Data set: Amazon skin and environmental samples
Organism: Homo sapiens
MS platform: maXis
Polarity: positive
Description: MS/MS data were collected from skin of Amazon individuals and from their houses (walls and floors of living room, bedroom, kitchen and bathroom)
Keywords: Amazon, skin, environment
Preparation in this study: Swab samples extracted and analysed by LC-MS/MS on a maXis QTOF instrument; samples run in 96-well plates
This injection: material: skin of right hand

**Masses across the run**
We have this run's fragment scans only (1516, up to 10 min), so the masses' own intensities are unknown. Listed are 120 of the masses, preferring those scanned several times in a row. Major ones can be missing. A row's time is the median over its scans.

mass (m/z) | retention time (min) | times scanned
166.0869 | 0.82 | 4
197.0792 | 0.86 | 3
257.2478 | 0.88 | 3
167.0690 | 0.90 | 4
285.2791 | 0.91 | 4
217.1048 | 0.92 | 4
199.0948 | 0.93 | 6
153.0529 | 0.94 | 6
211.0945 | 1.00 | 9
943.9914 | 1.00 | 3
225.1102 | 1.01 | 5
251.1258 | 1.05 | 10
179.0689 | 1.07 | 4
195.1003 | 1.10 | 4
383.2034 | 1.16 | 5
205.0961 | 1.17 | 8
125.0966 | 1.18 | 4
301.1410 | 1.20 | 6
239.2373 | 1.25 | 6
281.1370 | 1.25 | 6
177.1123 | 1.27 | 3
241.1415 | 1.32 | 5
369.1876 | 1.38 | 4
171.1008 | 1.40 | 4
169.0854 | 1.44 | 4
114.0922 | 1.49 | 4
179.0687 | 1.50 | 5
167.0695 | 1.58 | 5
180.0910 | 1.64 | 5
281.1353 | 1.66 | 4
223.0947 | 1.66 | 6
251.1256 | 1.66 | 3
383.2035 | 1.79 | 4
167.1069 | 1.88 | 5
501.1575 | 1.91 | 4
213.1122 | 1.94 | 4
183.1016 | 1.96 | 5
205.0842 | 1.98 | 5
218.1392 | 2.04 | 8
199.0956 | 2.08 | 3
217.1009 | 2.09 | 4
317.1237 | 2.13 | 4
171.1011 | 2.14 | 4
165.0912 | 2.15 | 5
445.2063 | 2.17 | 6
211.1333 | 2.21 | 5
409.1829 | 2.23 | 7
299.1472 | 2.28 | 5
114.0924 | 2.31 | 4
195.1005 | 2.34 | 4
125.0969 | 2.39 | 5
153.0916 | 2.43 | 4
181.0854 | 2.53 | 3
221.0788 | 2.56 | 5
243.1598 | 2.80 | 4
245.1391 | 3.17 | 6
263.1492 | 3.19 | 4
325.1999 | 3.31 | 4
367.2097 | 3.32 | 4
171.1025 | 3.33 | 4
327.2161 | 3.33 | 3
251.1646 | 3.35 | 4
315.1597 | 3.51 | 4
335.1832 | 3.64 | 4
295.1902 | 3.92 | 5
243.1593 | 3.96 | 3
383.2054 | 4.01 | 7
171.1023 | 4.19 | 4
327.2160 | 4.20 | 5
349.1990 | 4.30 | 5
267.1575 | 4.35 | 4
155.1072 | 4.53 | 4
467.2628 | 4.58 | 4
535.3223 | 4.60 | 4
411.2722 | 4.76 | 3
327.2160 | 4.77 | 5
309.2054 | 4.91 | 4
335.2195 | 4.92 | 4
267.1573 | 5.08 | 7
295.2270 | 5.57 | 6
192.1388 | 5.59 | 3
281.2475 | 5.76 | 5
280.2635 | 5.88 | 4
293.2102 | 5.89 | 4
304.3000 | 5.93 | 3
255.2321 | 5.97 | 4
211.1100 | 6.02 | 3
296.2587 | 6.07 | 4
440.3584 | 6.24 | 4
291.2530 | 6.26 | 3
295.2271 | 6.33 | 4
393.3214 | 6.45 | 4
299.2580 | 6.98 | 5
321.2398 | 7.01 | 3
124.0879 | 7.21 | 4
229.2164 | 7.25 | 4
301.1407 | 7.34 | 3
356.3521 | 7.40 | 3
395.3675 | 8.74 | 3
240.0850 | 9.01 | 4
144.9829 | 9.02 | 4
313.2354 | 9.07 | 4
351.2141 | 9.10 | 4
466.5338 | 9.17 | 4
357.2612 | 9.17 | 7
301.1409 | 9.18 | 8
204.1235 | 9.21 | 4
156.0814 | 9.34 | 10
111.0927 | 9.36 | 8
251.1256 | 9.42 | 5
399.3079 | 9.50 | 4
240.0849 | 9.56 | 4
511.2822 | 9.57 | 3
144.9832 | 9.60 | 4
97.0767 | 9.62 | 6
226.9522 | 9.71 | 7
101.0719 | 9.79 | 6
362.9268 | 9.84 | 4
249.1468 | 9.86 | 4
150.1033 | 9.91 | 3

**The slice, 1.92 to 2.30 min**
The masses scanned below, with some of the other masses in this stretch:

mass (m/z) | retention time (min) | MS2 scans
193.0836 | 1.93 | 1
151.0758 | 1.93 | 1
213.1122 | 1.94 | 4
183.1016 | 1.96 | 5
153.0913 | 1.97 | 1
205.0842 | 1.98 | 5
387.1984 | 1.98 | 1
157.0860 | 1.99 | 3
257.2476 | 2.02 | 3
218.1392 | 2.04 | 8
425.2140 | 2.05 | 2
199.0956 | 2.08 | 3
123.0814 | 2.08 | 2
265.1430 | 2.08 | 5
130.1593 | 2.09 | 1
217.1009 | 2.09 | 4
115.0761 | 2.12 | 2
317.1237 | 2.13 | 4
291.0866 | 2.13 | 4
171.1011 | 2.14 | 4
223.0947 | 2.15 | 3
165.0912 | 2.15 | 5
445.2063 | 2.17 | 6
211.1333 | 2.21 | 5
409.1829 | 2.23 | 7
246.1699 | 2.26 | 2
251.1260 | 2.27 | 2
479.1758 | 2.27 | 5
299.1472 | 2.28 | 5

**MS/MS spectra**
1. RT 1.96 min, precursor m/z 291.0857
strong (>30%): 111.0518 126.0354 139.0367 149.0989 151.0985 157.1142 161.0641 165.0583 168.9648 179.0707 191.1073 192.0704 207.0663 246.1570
The ion is C15H15O6+. A better scan would help confirm this. Much of the strong signal is not assigned to this ion.

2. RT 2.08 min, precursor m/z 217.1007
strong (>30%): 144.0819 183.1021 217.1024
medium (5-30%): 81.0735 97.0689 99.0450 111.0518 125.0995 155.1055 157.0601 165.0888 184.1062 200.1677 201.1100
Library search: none. No confident formula. By mass alone: 99.0450 C5H7O2+.

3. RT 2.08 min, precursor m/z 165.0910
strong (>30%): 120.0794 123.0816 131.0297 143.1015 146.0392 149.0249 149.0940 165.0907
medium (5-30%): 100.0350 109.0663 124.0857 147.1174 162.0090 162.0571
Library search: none. No confident formula.

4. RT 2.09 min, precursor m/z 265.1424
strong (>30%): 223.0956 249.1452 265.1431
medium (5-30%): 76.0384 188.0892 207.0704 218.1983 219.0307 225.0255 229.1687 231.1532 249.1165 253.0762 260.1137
Best ion formula, uncertain: C15H21O4+. A better scan would help confirm this. Much of the strong signal is not assigned to this ion.

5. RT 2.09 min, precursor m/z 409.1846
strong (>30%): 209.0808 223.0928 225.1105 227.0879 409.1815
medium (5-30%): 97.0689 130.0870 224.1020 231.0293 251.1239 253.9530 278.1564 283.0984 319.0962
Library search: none. No confident formula. By mass alone: 130.0870 C6H12NO2+.

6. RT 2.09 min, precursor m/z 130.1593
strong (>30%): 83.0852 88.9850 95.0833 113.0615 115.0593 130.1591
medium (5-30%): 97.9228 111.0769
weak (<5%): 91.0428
Best ion formula, uncertain: C8H20N+.

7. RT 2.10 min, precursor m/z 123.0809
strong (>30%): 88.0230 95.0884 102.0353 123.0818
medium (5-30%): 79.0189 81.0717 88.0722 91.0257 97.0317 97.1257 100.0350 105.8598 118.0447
Likely formula C8H10O ([M+H]+, ion C8H11O+).

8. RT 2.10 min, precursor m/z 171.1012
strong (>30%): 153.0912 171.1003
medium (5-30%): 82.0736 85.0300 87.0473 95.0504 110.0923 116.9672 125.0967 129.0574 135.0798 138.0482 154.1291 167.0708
The ion is C9H15O3+. Much of the strong signal is not assigned to this ion.

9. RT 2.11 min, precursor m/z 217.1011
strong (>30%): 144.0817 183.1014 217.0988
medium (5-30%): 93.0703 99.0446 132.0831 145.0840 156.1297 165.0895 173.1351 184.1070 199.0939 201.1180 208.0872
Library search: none. No confident formula. By mass alone: 99.0446 C5H7O2+, 93.0703 C7H9+.

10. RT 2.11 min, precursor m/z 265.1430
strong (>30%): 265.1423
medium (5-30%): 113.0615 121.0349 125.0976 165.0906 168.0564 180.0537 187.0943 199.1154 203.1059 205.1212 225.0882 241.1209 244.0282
Best ion formula, uncertain: C15H21O4+. Much of the strong signal is not assigned to this ion.

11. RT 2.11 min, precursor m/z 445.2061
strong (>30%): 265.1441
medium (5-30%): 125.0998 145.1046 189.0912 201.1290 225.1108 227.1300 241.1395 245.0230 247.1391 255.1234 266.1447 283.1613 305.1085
Best ion formula, uncertain: C21H33O10+. A better scan would help confirm this.

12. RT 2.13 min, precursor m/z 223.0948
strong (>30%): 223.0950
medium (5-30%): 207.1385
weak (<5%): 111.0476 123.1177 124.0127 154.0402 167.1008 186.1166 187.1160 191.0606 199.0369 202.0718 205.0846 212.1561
Best ion formula, uncertain: C10H16NaO4+.

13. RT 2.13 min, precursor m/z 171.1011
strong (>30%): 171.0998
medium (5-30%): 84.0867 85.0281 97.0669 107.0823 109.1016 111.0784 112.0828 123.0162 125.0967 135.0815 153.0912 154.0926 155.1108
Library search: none. No confident formula. Mass differences fit H2O to 153.0912. By mass alone: 125.0967 C8H13O+, 109.1016 C8H13+, 85.0281 C4H5O2+.

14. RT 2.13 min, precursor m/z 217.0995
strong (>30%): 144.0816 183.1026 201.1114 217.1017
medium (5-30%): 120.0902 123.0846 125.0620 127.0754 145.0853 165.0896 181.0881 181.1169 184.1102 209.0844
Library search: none. No confident formula. By mass alone: 144.0816 C10H10N+.

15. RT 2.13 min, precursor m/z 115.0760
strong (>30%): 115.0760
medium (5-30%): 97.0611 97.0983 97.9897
The ion is C6H11O2+. A better scan would help confirm this.

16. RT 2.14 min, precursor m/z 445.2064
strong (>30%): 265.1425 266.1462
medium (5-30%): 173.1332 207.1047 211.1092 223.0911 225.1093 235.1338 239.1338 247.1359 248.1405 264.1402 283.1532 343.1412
Best ion formula, uncertain: C21H33O10+. A better scan would help confirm this.

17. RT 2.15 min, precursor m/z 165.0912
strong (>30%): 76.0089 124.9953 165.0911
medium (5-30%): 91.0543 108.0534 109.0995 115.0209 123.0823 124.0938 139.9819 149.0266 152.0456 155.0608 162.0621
Likely formula C10H12O2 ([M+H]+, ion C10H13O2+). Much of the strong signal is not assigned to this ion.

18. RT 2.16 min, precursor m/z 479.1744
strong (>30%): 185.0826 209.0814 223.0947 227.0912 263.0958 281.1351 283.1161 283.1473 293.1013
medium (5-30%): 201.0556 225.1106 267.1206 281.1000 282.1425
Best ion formula, uncertain: C20H31O13+. A better scan would help confirm this.

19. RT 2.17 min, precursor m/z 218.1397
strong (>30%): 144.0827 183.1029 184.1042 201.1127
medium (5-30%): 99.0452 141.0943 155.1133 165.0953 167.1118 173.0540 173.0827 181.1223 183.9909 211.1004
The ion is C10H20NO4+. Much of the strong signal is not assigned to this ion.

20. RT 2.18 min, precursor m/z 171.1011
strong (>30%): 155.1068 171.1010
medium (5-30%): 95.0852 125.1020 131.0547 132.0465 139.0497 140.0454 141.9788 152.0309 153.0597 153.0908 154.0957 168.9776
Best ion formula, uncertain: C9H15O3+.

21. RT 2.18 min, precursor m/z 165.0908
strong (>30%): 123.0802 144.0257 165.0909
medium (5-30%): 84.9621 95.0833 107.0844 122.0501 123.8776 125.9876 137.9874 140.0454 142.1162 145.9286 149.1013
Best ion formula, uncertain: C10H13O2+. Much of the strong signal is not assigned to this ion.

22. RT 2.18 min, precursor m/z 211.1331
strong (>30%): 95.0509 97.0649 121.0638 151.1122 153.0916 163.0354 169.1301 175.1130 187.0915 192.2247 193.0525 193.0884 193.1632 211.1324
The ion is C12H19O3+. Much of the strong signal is not assigned to this ion.

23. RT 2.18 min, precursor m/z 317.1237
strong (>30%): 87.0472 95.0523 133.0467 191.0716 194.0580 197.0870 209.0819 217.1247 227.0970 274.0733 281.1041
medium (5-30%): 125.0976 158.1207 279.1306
Best ion formula, uncertain: C14H21O8+. Much of the strong signal is not assigned to this ion.

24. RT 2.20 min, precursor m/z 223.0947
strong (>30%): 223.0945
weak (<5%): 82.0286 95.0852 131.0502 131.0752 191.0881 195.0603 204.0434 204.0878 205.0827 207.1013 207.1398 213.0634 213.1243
Best ion formula, uncertain: C10H16NaO4+.

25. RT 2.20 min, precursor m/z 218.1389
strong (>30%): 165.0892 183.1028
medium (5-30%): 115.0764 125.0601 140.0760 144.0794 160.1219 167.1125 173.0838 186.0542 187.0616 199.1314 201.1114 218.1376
The ion is C10H20NO4+. Much of the strong signal is not assigned to this ion.

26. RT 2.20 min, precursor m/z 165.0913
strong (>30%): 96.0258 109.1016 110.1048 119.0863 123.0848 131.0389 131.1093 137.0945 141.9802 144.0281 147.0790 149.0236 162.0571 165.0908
Likely formula C10H12O2 ([M+H]+, ion C10H13O2+). Much of the strong signal is not assigned to this ion.

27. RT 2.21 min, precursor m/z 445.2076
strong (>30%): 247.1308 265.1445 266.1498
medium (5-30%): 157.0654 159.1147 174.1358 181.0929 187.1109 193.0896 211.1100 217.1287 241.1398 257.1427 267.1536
Best ion formula, uncertain: C21H33O10+. A better scan would help confirm this.

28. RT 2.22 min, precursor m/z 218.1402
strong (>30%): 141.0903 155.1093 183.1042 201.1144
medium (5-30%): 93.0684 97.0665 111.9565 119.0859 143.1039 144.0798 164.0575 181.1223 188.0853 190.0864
The ion is C10H20NO4+. A better scan would help confirm this. Much of the strong signal is not assigned to this ion.

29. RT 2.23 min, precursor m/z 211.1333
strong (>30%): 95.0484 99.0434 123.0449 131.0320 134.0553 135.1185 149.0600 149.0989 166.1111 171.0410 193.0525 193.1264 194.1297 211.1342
The ion is C12H19O3+. Much of the strong signal is not assigned to this ion.

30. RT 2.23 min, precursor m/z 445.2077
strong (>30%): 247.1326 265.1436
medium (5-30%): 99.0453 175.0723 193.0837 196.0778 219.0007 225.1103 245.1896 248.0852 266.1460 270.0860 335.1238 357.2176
Best ion formula, uncertain: C21H33O10+. A better scan would help confirm this.

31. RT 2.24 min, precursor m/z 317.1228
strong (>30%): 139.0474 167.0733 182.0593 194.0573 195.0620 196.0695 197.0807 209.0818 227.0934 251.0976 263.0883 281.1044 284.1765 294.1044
Best ion formula, uncertain: C14H21O8+. A better scan would help confirm this. Much of the strong signal is not assigned to this ion.

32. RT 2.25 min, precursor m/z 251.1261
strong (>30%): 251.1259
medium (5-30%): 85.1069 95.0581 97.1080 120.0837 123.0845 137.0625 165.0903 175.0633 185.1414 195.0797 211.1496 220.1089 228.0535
Best ion formula, uncertain: C12H20NaO4+.

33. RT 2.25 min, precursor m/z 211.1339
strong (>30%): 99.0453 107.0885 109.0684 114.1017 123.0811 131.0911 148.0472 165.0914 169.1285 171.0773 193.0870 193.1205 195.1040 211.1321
Best ion formula, uncertain: C12H19O3+. Much of the strong signal is not assigned to this ion.

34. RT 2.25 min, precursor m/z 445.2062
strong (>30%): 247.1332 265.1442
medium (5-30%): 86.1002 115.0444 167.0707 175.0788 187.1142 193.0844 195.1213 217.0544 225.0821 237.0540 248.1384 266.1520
Best ion formula, uncertain: C21H33O10+. A better scan would help confirm this.

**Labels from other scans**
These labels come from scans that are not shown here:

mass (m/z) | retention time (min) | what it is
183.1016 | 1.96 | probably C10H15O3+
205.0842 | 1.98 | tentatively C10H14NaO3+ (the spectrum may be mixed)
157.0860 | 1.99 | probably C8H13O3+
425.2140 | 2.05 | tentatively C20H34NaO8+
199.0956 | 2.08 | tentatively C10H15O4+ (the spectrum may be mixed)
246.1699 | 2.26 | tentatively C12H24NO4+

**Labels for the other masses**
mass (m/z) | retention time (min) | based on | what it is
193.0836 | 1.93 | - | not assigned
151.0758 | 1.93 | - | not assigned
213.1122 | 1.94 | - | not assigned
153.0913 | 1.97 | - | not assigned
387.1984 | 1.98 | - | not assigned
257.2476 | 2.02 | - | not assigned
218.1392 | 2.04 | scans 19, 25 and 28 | probably C10H20NO4+ (the spectrum may be mixed)
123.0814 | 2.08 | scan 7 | probably C8H10O [M+H]+
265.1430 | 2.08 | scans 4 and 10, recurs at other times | tentatively C15H21O4+ (the spectrum may be mixed) (perhaps background, or a peak's tail)
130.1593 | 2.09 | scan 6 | tentatively C8H20N+
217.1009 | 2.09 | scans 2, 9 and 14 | not assigned
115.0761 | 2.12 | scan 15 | probably C6H11O2+
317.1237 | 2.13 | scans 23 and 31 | tentatively C14H21O8+ (the spectrum may be mixed)
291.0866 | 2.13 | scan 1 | probably C15H15O6+ (the spectrum may be mixed)
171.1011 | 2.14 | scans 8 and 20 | probably C9H15O3+ (the spectrum may be mixed)
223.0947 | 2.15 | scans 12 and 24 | tentatively C10H16NaO4+
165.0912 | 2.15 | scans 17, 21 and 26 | probably C10H12O2 [M+H]+ (the spectrum may be mixed)
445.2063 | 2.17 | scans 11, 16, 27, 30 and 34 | tentatively C21H33O10+
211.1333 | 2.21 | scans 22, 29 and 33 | probably C12H19O3+ (the spectrum may be mixed)
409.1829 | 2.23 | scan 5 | not assigned
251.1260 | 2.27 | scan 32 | tentatively C12H20NaO4+
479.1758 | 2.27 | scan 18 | tentatively C20H31O13+
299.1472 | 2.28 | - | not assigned